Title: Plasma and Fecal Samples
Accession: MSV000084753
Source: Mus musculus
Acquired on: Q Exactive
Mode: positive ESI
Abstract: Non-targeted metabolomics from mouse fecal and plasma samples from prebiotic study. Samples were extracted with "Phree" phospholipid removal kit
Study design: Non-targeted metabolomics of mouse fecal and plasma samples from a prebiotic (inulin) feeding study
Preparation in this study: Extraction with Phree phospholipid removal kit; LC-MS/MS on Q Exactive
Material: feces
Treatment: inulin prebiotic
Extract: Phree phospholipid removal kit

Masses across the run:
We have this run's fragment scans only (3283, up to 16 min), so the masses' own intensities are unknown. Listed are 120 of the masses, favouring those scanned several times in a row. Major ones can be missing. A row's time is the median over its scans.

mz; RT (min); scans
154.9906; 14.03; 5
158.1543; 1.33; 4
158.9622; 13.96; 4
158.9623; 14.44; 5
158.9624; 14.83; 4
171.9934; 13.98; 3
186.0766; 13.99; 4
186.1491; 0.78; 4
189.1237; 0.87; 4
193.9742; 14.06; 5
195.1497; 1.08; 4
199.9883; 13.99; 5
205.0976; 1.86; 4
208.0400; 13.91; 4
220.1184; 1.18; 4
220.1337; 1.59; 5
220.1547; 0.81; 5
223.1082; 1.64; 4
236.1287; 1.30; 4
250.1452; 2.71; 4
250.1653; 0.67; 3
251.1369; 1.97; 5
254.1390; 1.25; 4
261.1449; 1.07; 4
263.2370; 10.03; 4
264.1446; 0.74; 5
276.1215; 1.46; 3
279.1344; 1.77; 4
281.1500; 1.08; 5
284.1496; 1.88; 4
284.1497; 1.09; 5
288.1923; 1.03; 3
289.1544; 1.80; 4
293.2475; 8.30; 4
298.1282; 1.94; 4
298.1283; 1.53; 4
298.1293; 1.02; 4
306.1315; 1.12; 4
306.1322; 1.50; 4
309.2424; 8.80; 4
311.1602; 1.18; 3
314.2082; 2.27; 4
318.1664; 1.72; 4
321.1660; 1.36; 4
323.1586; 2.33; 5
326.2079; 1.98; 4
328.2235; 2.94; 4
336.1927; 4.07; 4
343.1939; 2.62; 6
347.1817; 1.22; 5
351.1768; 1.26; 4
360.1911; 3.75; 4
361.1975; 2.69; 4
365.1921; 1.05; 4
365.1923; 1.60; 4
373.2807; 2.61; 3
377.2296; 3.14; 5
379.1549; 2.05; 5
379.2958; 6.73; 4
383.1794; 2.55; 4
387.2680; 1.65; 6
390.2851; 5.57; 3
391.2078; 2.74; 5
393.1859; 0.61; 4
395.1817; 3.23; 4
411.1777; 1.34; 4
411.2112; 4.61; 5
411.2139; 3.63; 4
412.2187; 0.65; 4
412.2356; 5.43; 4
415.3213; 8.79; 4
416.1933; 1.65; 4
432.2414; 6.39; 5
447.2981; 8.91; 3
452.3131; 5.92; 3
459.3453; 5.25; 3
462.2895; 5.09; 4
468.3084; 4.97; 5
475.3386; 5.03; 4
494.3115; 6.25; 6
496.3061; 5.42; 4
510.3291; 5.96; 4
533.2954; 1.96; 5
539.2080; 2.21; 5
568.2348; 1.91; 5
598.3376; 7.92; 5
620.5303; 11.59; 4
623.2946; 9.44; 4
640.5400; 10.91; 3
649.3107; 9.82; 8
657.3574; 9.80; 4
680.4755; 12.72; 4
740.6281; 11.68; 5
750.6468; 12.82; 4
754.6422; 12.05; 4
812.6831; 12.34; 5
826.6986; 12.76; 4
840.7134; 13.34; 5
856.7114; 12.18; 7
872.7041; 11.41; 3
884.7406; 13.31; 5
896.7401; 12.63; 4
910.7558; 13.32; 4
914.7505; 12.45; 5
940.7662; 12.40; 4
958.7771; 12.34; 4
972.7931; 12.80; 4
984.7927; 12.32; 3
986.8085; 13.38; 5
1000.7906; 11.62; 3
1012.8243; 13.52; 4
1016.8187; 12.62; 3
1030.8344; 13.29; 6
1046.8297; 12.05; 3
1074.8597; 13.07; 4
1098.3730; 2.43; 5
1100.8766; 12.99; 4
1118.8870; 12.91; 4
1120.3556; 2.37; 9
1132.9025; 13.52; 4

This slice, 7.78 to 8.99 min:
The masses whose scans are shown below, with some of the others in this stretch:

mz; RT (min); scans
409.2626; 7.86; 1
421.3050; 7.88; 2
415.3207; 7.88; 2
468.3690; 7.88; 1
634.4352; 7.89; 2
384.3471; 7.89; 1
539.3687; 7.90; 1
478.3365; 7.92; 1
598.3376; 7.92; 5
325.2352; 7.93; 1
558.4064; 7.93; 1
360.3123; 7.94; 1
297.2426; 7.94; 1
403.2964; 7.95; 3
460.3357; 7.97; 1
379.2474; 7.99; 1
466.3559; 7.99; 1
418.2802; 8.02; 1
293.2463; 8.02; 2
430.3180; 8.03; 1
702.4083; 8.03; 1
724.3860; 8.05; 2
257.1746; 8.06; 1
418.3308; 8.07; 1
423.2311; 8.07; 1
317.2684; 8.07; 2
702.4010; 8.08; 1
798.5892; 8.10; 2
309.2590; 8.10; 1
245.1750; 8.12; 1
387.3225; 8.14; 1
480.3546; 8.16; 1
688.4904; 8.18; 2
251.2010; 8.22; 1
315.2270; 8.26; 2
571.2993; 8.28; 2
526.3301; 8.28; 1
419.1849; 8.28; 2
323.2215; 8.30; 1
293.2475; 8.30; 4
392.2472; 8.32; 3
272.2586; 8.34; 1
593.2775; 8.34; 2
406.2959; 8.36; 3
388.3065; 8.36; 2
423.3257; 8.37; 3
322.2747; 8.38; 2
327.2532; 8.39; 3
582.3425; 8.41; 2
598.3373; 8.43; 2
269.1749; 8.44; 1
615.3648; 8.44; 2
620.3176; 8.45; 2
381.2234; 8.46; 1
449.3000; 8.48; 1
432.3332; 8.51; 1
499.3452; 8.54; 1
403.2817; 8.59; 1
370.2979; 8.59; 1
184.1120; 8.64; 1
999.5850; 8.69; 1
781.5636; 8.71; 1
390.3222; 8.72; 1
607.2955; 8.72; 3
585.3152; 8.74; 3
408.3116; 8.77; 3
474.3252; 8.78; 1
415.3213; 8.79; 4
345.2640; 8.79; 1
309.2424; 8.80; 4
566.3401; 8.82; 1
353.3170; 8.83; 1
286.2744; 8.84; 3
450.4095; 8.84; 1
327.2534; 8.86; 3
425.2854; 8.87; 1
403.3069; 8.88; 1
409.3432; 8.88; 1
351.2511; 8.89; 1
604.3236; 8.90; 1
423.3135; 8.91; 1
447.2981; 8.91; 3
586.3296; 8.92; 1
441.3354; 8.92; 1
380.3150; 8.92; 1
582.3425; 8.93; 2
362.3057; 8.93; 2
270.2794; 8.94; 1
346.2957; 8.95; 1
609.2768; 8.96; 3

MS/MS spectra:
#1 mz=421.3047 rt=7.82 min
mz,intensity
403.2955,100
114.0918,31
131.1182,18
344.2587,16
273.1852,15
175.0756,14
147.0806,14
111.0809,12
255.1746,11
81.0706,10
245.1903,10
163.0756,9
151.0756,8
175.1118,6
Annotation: Ion C24H41N2O4+, likely [M+H]+ of C24H40N2O4; structure open.
Annotated peaks:
  81.0706 = C6H9+
  111.0809 = C7H11O+
  114.0918 = C6H12NO+
  131.1182 = C6H15N2O+
  147.0806 = C10H11O+
  151.0756 = C9H11O2+
  163.0756 = C10H11O2+
  175.0756 = C11H11O2+
  175.1118 = C12H15O+
  245.1903 = C17H25O+
  273.1852 = C18H25O2+
  344.2587 = C22H34NO2+ loss of C2H7NO2
  403.2955 = C24H39N2O3+ loss of H2O

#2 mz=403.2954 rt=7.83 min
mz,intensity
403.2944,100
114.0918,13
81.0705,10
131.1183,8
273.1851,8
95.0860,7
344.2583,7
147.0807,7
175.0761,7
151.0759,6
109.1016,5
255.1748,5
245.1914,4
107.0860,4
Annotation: Tentative composition C24H39N2O3+.
Annotated peaks:
  81.0705 = C6H9+
  95.0860 = C7H11+
  107.0860 = C8H11+
  109.1016 = C8H13+
  114.0918 = C6H12NO+
  131.1183 = C6H15N2O+
  147.0807 = C10H11O+
  151.0759 = C9H11O2+
  175.0761 = C11H11O2+
  245.1914 = C17H25O+
  255.1748 = C18H23O+
  273.1851 = C18H25O2+
  344.2583 = C22H34NO2+ loss of C2H5NO
  403.2944 = C24H39N2O3+ precursor

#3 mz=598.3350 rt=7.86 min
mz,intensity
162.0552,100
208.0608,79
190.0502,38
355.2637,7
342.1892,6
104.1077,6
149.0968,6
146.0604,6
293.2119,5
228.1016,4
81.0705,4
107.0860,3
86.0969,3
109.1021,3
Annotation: Ranked ion formulas (unconfirmed): C27H53NO11P+ 0.63; C32H49NNaO8+ 0.11. Top candidate: [M+H]+ of C27H52NO11P. Under C27H53NO11P+: assigned ions: 355.2637 C24H35O2+, 293.2119 C18H29O3+, 208.0608 C10H10NO4+, 190.0502 C10H8NO3+, 162.0552 C9H8NO2+, 149.0968 C10H13O+, 146.0604 C9H8NO+, 104.1077 C5H14NO+. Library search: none.

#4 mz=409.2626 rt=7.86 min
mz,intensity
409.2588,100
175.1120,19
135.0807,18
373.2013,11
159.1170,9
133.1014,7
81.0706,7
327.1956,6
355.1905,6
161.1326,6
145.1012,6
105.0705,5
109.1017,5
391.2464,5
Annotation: Fragments with one fitting formula: 161.1326 C12H17+, 159.1170 C12H15+, 145.1012 C11H13+, 135.0807 C9H11O+, 133.1014 C10H13+, 109.1017 C8H13+, 105.0705 C8H9+, 81.0706 C6H9+. No confident formula. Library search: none.

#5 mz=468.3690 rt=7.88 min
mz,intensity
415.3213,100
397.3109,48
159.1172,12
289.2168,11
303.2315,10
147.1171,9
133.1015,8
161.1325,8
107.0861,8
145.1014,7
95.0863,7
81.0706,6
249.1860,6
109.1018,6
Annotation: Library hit: trihydroxycholestanoic acid; C27H46O5; [M+NH4]+; CC(CCCC(C)C1CCC2C3C(O)CC4CC(O)CCC4(C)C3CC(O)C12C)C(=O)O. Belongs to Steroids and steroid derivatives.
Annotated peaks:
  81.0706 = C6H9+
  95.0863 = C7H11+
  107.0861 = C8H11+
  109.1018 = C8H13+
  133.1015 = C10H13+
  145.1014 = C11H13+
  147.1171 = C11H15+
  159.1172 = C12H15+
  161.1325 = C12H17+
  397.3109 = C27H41O2+
  415.3213 = C27H43O3+ loss of 2 H2O + NH3

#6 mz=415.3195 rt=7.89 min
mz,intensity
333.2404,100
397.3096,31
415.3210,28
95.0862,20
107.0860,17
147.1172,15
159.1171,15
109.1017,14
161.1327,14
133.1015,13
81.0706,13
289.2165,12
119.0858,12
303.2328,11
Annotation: Elutes with scan 5, and together they fit one molecule, C27H46O5, as [M+NH4]+ there and [M+H-2H2O]+ here. The ion is then C27H43O3+.
Annotated peaks:
  81.0706 = C6H9+
  95.0862 = C7H11+
  107.0860 = C8H11+
  109.1017 = C8H13+
  119.0858 = C9H11+
  133.1015 = C10H13+
  147.1172 = C11H15+
  159.1171 = C12H15+
  161.1327 = C12H17+
  289.2165 = C19H29O2+
  303.2328 = C20H31O2+
  397.3096 = C27H41O2+ loss of H2O
  415.3210 = C27H43O3+ precursor

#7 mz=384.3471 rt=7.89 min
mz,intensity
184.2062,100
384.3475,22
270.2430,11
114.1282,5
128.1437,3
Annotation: Tentative composition C23H46NO3+.
Annotated peaks:
  114.1282 = C7H16N+
  184.2062 = C12H26N+
  270.2430 = C16H32NO2+
  384.3475 = C23H46NO3+ precursor

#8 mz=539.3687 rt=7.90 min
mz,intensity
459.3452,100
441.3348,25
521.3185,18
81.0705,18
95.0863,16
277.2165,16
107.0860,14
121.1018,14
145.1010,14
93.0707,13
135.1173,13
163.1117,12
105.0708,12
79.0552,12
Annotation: Fragments with one fitting formula: 145.1010 C11H13+, 135.1173 C10H15+, 121.1018 C9H13+, 107.0860 C8H11+, 105.0708 C8H9+, 95.0863 C7H11+, 93.0707 C7H9+, 81.0705 C6H9+. Ranked ion formulas (unconfirmed): C29H51N2O7+ 0.39. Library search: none.

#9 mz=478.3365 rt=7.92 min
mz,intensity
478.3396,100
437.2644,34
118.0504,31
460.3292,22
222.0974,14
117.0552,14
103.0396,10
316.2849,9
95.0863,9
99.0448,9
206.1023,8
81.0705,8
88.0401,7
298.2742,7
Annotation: Losses from the precursor: C6H10O5 to 316.2849, C6H12O6 to 298.2742. Fragments with one fitting formula: 118.0504 C4H8NO3+, 117.0552 C5H9O3+, 103.0396 C4H7O3+, 99.0448 C5H7O2+, 95.0863 C7H11+, 88.0401 C3H6NO2+, 81.0705 C6H9+. No confident formula. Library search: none.

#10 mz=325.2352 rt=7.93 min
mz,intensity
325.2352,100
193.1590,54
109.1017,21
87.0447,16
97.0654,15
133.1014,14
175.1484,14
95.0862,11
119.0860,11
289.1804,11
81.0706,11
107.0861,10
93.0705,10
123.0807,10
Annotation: Tentative composition C17H34NaO4+. This scan alone may not settle the call.
Annotated peaks:
  81.0706 = C6H9+
  87.0447 = C4H7O2+
  93.0705 = C7H9+
  95.0862 = C7H11+
  97.0654 = C6H9O+
  107.0861 = C8H11+
  109.1017 = C8H13+
  119.0860 = C9H11+
  123.0807 = C8H11O+
  133.1014 = C10H13+
  175.1484 = C13H19+
  325.2352 = C17H34NaO4+ precursor

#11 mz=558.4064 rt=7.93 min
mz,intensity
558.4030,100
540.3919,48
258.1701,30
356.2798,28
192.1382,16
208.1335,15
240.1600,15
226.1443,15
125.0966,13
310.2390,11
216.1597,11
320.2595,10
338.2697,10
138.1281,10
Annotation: Fragments with one fitting formula: 138.1281 C9H16N+, 125.0966 C8H13O+. No confident formula. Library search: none.

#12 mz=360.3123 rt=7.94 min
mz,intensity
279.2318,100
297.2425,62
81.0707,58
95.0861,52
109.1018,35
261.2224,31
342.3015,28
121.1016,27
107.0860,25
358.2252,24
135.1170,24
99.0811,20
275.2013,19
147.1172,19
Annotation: Tentative composition C20H42NO4+.
Annotated peaks:
  81.0707 = C6H9+
  95.0861 = C7H11+
  99.0811 = C6H11O+
  107.0860 = C8H11+
  109.1018 = C8H13+
  121.1016 = C9H13+
  135.1170 = C10H15+
  147.1172 = C11H15+
  261.2224 = C18H29O+
  279.2318 = C18H31O2+
  297.2425 = C18H33O3+
  342.3015 = C20H40NO3+ loss of H2O

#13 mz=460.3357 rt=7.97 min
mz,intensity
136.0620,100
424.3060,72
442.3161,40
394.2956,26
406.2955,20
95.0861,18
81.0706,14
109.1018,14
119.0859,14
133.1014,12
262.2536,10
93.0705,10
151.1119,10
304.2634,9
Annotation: Fragments with one fitting formula: 151.1119 C10H15O+, 136.0620 C5H6N5+, 133.1014 C10H13+, 119.0859 C9H11+, 109.1018 C8H13+, 95.0861 C7H11+, 93.0705 C7H9+, 81.0706 C6H9+. No confident formula. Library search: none.

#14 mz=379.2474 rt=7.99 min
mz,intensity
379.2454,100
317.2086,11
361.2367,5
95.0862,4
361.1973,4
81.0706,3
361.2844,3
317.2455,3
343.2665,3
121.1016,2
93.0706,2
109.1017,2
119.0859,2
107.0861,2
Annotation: Tentative composition C20H36NaO5+. Another ion of the same compound would help confirm this.
Annotated peaks:
  81.0706 = C6H9+
  93.0706 = C7H9+
  95.0862 = C7H11+
  107.0861 = C8H11+
  109.1017 = C8H13+
  119.0859 = C9H11+
  121.1016 = C9H13+
  317.2086 = C18H30NaO3+ loss of C2H6O2
  317.2455 = C19H34NaO2+ loss of CH2O3
  361.2367 = C20H34NaO4+ loss of H2O
  379.2454 = C20H36NaO5+ precursor

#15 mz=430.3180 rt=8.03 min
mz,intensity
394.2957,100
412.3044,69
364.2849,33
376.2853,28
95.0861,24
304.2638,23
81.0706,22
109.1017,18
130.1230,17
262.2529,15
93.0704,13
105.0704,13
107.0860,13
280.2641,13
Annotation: Tentative composition C23H44NO6+.
Annotated peaks:
  81.0706 = C6H9+
  93.0704 = C7H9+
  95.0861 = C7H11+
  105.0704 = C8H9+
  107.0860 = C8H11+
  109.1017 = C8H13+
  130.1230 = C7H16NO+
  262.2529 = C18H32N+
  280.2641 = C18H34NO+
  304.2638 = C20H34NO+
  364.2849 = C22H38NO3+
  376.2853 = C23H38NO3+ loss of 3 H2O
  394.2957 = C23H40NO4+ loss of 2 H2O

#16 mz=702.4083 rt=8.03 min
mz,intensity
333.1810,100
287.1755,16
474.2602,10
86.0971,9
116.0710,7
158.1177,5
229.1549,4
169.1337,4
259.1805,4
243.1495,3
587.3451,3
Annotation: Ion C36H56N5O9+, likely [M+H]+ of C36H55N5O9; structure open. Class: Carboxylic acids and derivatives.
Annotated peaks:
  86.0971 = C5H12N+
  116.0710 = C5H10NO2+
  158.1177 = C8H16NO2+
  229.1549 = C11H21N2O3+
  287.1755 = C17H23N2O2+
  333.1810 = C18H25N2O4+
  474.2602 = C25H36N3O6+

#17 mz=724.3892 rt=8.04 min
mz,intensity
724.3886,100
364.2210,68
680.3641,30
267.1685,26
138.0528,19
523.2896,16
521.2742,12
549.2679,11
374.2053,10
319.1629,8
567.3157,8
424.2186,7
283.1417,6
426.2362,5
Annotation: Ion C36H55N5NaO9+, likely [M+Na]+ of C36H55N5O9; structure open. Another ion of the same compound would help confirm this.
Annotated peaks:
  138.0528 = C5H9NNaO2+
  267.1685 = C12H24N2NaO3+
  549.2679 = C28H38N4NaO6+
  567.3157 = C29H44N4NaO6+
  724.3886 = C36H55N5NaO9+ precursor

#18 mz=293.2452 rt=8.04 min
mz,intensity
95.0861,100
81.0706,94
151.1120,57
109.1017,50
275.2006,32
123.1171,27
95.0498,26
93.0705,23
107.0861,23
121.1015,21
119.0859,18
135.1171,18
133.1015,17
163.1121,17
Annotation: Fragments with one fitting formula: 93.0705 C7H9+, 81.0706 C6H9+. No confident formula. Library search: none.

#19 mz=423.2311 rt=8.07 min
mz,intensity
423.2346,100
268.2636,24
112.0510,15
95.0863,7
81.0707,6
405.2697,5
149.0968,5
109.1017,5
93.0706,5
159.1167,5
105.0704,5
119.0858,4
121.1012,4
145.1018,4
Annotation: Fragments with one fitting formula: 159.1167 C12H15+, 149.0968 C10H13O+, 145.1018 C11H13+, 121.1012 C9H13+, 119.0858 C9H11+, 112.0510 C4H6N3O+, 109.1017 C8H13+, 105.0704 C8H9+, 95.0863 C7H11+, 93.0706 C7H9+, 81.0707 C6H9+. No confident formula. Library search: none.

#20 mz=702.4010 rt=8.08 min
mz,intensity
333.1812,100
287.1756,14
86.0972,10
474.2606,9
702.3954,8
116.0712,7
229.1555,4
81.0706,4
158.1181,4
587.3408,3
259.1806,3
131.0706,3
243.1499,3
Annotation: Fragments with one fitting formula: 116.0712 C5H10NO2+, 86.0972 C5H12N+. No confident formula. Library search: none.

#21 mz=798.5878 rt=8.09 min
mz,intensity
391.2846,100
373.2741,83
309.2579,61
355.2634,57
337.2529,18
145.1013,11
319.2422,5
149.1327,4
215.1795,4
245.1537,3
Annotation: [2M+NH4]+ of C24H38O4; probably 12-Ketolithocholic acid, CC(CCC(=O)O)C1CCC2C3CCC4CC(O)CCC4(C)C3CC(=O)C12C or a near isomer. Class: Steroids and steroid derivatives. Another ion of the same compound would help confirm this.
Annotated peaks:
  145.1013 = C11H13+
  149.1327 = C11H17+
  215.1795 = C16H23+
  309.2579 = C23H33+
  319.2422 = C24H31+
  337.2529 = C24H33O+
  355.2634 = C24H35O2+
  373.2741 = C24H37O3+
  391.2846 = C24H39O4+

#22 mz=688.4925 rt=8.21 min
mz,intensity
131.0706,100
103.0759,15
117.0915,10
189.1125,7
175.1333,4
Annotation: Ranked ion formulas (unconfirmed): C37H71NO8P+ 0.71. Top candidate: [M+H]+ of C37H70NO8P. Under C37H71NO8P+: fragment formulas: 189.1125 C9H17O4+, 175.1333 C9H19O3+, 131.0706 C6H11O3+, 117.0915 C6H13O2+, 103.0759 C5H11O2+. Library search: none.

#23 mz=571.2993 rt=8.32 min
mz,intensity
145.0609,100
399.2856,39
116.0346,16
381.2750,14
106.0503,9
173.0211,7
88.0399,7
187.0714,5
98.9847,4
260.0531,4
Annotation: Tentative composition C24H48N2O11P+. Class: Carboxylic acids and derivatives.
Annotated peaks:
  88.0399 = C3H6NO2+
  98.9847 = H4O4P+
  106.0503 = C3H8NO3+
  116.0346 = C4H6NO3+
  145.0609 = C5H9N2O3+
  173.0211 = C3H10O6P+
  187.0714 = C7H11N2O4+
  381.2750 = C21H37N2O4+
  399.2856 = C21H39N2O5+

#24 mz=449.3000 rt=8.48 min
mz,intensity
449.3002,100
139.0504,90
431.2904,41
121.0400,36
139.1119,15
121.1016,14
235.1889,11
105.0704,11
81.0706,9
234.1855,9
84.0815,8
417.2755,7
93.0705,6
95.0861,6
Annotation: Losses from the precursor: H2O to 431.2904. Ranked ion formulas (unconfirmed): C25H41N2O5+ 0.76. Under C25H41N2O5+: fragments: 431.2904 C25H39N2O4+, 417.2755 C24H37N2O4+, 234.1855 C15H24NO+, 139.1119 C9H15O+, 139.0504 C6H7N2O2+, 121.1016 C9H13+, 121.0400 C6H5N2O+, 105.0704 C8H9+, 95.0861 C7H11+, 93.0705 C7H9+, 84.0815 C5H10N+, 81.0706 C6H9+. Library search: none.

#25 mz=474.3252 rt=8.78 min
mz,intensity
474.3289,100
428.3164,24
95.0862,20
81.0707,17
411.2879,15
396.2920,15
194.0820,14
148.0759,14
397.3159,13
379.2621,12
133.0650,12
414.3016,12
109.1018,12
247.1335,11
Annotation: Fragments with one fitting formula: 109.1018 C8H13+, 95.0862 C7H11+, 81.0707 C6H9+. No confident formula. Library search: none.

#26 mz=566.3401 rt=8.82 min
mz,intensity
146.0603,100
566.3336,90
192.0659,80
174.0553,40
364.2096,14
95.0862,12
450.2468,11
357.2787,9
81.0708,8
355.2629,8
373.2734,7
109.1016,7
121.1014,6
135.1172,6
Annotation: Fragments with one fitting formula: 135.1172 C10H15+, 121.1014 C9H13+, 109.1016 C8H13+, 95.0862 C7H11+, 81.0708 C6H9+. No confident formula. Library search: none.

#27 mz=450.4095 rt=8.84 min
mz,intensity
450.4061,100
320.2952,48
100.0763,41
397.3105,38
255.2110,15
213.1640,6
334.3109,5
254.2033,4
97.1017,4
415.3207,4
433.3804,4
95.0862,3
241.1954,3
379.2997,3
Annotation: Fragments with one fitting formula: 100.0763 C5H10NO+, 97.1017 C7H13+, 95.0862 C7H11+. No confident formula. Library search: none.

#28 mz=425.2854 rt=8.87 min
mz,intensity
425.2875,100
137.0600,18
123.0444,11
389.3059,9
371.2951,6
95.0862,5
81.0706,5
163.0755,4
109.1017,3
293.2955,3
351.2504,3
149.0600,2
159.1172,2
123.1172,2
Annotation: Fragments with one fitting formula: 159.1172 C12H15+, 123.1172 C9H15+, 123.0444 C7H7O2+, 109.1017 C8H13+, 95.0862 C7H11+, 81.0706 C6H9+. No confident formula. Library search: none.

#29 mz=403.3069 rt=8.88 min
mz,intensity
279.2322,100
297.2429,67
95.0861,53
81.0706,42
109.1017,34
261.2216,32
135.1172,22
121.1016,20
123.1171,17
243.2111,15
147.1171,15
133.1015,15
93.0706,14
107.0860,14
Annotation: Ion C22H43O6+, likely [M+H]+ of C22H42O6; structure open.
Annotated peaks:
  81.0706 = C6H9+
  93.0706 = C7H9+
  95.0861 = C7H11+
  107.0860 = C8H11+
  109.1017 = C8H13+
  121.1016 = C9H13+
  123.1171 = C9H15+
  133.1015 = C10H13+
  135.1172 = C10H15+
  147.1171 = C11H15+
  297.2429 = C18H33O3+

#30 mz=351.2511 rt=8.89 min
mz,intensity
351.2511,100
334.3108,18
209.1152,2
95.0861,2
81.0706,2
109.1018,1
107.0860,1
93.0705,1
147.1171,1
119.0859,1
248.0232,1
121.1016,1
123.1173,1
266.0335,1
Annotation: Ion formula C19H36NaO4+; adduct and structure open. Another ion of the same compound would help confirm this.

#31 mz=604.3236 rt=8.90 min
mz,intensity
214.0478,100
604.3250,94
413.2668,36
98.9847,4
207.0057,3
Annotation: Ion C34H47NNaO7+, likely [M+Na]+ of C34H47NO7; structure open.
Annotated peaks:
  214.0478 = C10H9NNaO3+
  413.2668 = C24H38NaO4+
  604.3250 = C34H47NNaO7+ precursor
Possible structures for C34H47NO7 [M+Na]+ (probability):
  CC(CCC(=O)O)C1CCC2C3C(O)CC4CC(OC(=O)CC5C(=O)Nc6ccccc65)CCC4(C)C3CC(O)C12C (in silico) 0.20
  none of these 0.80

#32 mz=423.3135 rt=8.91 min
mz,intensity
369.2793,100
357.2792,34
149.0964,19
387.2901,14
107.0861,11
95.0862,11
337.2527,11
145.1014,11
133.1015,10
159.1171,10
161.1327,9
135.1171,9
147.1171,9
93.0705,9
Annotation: Fragments with one fitting formula: 161.1327 C12H17+, 159.1171 C12H15+, 149.0964 C10H13O+, 147.1171 C11H15+, 145.1014 C11H13+, 135.1171 C10H15+, 133.1015 C10H13+, 107.0861 C8H11+, 95.0862 C7H11+, 93.0705 C7H9+. No confident formula. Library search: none.

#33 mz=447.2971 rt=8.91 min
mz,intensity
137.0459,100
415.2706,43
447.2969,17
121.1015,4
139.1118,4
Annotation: Losses from the precursor: CH4O to 415.2706. Fragments with one fitting formula: 137.0459 C5H5N4O+. Ranked ion formulas (unconfirmed): C24H39N4O4+ 0.48. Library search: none.

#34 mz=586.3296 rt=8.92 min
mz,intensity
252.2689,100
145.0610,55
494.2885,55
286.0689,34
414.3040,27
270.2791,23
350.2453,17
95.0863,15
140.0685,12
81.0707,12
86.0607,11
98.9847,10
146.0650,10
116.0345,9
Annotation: Fragments with one fitting formula: 145.0610 C5H9N2O3+, 116.0345 C4H6NO3+, 95.0863 C7H11+, 86.0607 C4H8NO+, 81.0707 C6H9+. No confident formula. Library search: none.

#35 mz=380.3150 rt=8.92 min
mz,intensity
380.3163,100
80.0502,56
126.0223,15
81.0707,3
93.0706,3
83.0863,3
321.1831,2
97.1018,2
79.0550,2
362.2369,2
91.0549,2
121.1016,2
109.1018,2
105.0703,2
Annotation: Ranked ion formulas (unconfirmed): C23H42NO3+ 0.83. Top candidate: [M+H]+ of C23H41NO3. Under C23H42NO3+: peaks explained: 97.1018 C7H13+, 93.0706 C7H9+, 83.0863 C6H11+, 81.0707 C6H9+, 80.0502 C5H6N+, 79.0550 C6H7+. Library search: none.

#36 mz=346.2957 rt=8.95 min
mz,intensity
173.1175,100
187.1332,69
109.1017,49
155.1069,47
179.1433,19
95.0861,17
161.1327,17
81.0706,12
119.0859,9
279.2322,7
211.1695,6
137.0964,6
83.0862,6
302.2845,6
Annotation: Tentatively the lipid FA 19:1;O2 (C19H36O4, [M+NH4]+).
Annotated peaks:
  81.0706 = C6H9+
  83.0862 = C6H11+
  95.0861 = C7H11+
  109.1017 = C8H13+
  119.0859 = C9H11+
  137.0964 = C9H13O+
  155.1069 = C9H15O2+
  161.1327 = C12H17+
  173.1175 = C9H17O3+
  179.1433 = C12H19O+
  187.1332 = C10H19O3+
  279.2322 = C18H31O2+

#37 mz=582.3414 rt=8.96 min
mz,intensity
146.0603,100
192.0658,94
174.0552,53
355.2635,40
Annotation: Appears at about the same time as scan 31, and together they fit one molecule, C34H47NO7, as [M+Na]+ there and [M+H]+ here. The ion is then C34H48NO7+.
Annotated peaks:
  146.0603 = C9H8NO+
  174.0552 = C10H8NO2+
  192.0658 = C10H10NO3+
  355.2635 = C24H35O2+
Possible structures for C34H47NO7 [M+H]+ (probability):
  CC(CCC(=O)O)C1CCC2C3C(O)CC4CC(OC(=O)CC5C(=O)Nc6ccccc65)CCC4(C)C3CC(O)C12C (in silico) 0.13
  none of these 0.87

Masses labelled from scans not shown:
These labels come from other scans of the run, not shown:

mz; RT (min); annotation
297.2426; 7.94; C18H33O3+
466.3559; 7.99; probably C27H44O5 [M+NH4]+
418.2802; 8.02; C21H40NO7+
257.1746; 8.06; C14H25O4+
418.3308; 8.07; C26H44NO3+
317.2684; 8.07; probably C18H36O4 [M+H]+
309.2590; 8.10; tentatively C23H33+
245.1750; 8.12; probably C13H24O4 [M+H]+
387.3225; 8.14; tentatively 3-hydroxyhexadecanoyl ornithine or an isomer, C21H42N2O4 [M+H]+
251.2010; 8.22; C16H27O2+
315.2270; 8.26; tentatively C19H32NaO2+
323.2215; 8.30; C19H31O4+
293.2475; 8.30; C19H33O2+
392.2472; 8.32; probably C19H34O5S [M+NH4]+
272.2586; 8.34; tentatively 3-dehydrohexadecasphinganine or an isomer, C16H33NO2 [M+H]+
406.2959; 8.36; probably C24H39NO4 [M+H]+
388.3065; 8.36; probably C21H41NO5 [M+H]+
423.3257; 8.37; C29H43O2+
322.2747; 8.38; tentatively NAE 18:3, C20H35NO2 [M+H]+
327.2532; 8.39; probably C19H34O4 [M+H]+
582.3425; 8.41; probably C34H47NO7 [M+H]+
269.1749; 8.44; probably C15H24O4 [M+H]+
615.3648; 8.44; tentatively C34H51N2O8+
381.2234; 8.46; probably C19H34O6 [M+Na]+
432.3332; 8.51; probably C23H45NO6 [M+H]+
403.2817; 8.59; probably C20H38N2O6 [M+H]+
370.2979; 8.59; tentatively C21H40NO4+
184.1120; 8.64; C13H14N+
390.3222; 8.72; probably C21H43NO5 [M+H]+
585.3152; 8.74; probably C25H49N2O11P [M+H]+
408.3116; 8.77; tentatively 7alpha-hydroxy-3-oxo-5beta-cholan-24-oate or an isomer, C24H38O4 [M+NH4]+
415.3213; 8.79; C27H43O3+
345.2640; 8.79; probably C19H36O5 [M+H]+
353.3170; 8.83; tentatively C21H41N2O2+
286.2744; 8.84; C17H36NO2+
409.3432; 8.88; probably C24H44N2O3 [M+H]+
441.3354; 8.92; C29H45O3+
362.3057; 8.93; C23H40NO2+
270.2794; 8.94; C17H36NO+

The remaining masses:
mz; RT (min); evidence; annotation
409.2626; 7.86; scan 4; unknown
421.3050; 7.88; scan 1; probably C24H40N2O4 [M+H]+
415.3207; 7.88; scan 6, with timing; probably [M+H-2H2O]+ of the molecule that gives 468.3690 (putatively trihydroxycholestanoic acid)
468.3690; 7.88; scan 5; putatively trihydroxycholestanoic acid, C27H46O5 [M+NH4]+
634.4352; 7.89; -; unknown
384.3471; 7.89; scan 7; tentatively C23H46NO3+
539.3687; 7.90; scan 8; unknown
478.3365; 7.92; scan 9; unknown
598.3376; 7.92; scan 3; unknown
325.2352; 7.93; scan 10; tentatively C17H34NaO4+
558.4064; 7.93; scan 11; unknown
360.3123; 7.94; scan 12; tentatively C20H42NO4+
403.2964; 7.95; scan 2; tentatively C24H39N2O3+
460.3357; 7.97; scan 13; unknown
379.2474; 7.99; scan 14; tentatively C20H36NaO5+
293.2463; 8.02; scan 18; unknown
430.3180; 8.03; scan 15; tentatively C23H44NO6+
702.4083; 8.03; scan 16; probably C36H55N5O9 [M+H]+
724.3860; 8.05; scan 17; probably C36H55N5O9 [M+Na]+
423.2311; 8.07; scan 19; unknown
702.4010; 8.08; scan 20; unknown
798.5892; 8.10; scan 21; likely 12-Ketolithocholic acid or an isomer, C24H38O4 [2M+NH4]+
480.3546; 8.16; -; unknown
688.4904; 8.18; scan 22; unknown
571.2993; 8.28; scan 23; tentatively C24H48N2O11P+
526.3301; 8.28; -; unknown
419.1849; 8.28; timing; probably [M+2Na-H]+ of the molecule that gives 392.2472 (C19H34O5S)
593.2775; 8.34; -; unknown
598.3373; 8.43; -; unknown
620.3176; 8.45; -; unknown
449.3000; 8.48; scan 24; unknown
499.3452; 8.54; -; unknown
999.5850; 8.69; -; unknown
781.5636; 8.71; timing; probably [2M+H]+ of the molecule that gives 408.3116 (tentatively 7alpha-hydroxy-3-oxo-5beta-cholan-24-oate or an isomer)
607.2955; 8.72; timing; probably [M+Na]+ of the molecule that gives 585.3152 (C25H49N2O11P)
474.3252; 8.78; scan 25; unknown
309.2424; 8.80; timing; probably [M+H-2H2O]+ of the molecule that gives 345.2640 (C19H36O5)
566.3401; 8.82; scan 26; unknown
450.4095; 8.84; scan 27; unknown
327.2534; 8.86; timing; probably [M+H-H2O]+ of the molecule that gives 345.2640 (C19H36O5)
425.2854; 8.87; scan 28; unknown
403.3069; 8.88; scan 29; probably C22H42O6 [M+H]+
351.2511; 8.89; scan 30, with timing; probably [M+Na]+ of the molecule that gives 346.2957 (tentatively FA 19:1;O2)
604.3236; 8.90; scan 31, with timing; probably [M+Na]+ of the molecule that gives 582.3425 (C34H47NO7)
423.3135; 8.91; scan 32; unknown
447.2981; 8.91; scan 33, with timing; probably [M+K]+ of the molecule that gives 409.3432 (C24H44N2O3)
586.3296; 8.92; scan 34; unknown
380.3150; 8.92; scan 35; unknown
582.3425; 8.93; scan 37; probably C34H47NO7 [M+H]+
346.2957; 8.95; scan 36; tentatively FA 19:1;O2, C19H36O4 [M+NH4]+
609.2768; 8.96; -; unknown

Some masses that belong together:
- At 7.88 min, 2 masses probably come from one molecule, putatively trihydroxycholestanoic acid (C27H46O5): 468.3690 [M+NH4]+ and 415.3207 [M+H-2H2O]+.
- At 8.32 min, 2 masses probably come from one molecule, C19H34O5S: 392.2472 [M+NH4]+ and 419.1849 [M+2Na-H]+.
- At 8.74 min, 2 masses probably come from one molecule, C25H49N2O11P: 585.3152 [M+H]+ and 607.2955 [M+Na]+.
- At 8.77 min, 2 masses probably come from one molecule, tentatively 7alpha-hydroxy-3-oxo-5beta-cholan-24-oate or an isomer (C24H38O4): 408.3116 [M+NH4]+ and 781.5636 [2M+H]+.
- At 8.79 min, 3 masses probably come from one molecule, C19H36O5: 345.2640 [M+H]+, 327.2534 [M+H-H2O]+ and 309.2424 [M+H-2H2O]+.
- At 8.88 min, 2 masses probably come from one molecule, C24H44N2O3: 409.3432 [M+H]+ and 447.2981 [M+K]+.
- At 8.93 min, 2 masses probably come from one molecule, C34H47NO7: 582.3425 [M+H]+ and 604.3236 [M+Na]+.
- At 8.95 min, 2 masses probably come from one molecule, tentatively FA 19:1;O2 (C19H36O4): 346.2957 [M+NH4]+ and 351.2511 [M+Na]+.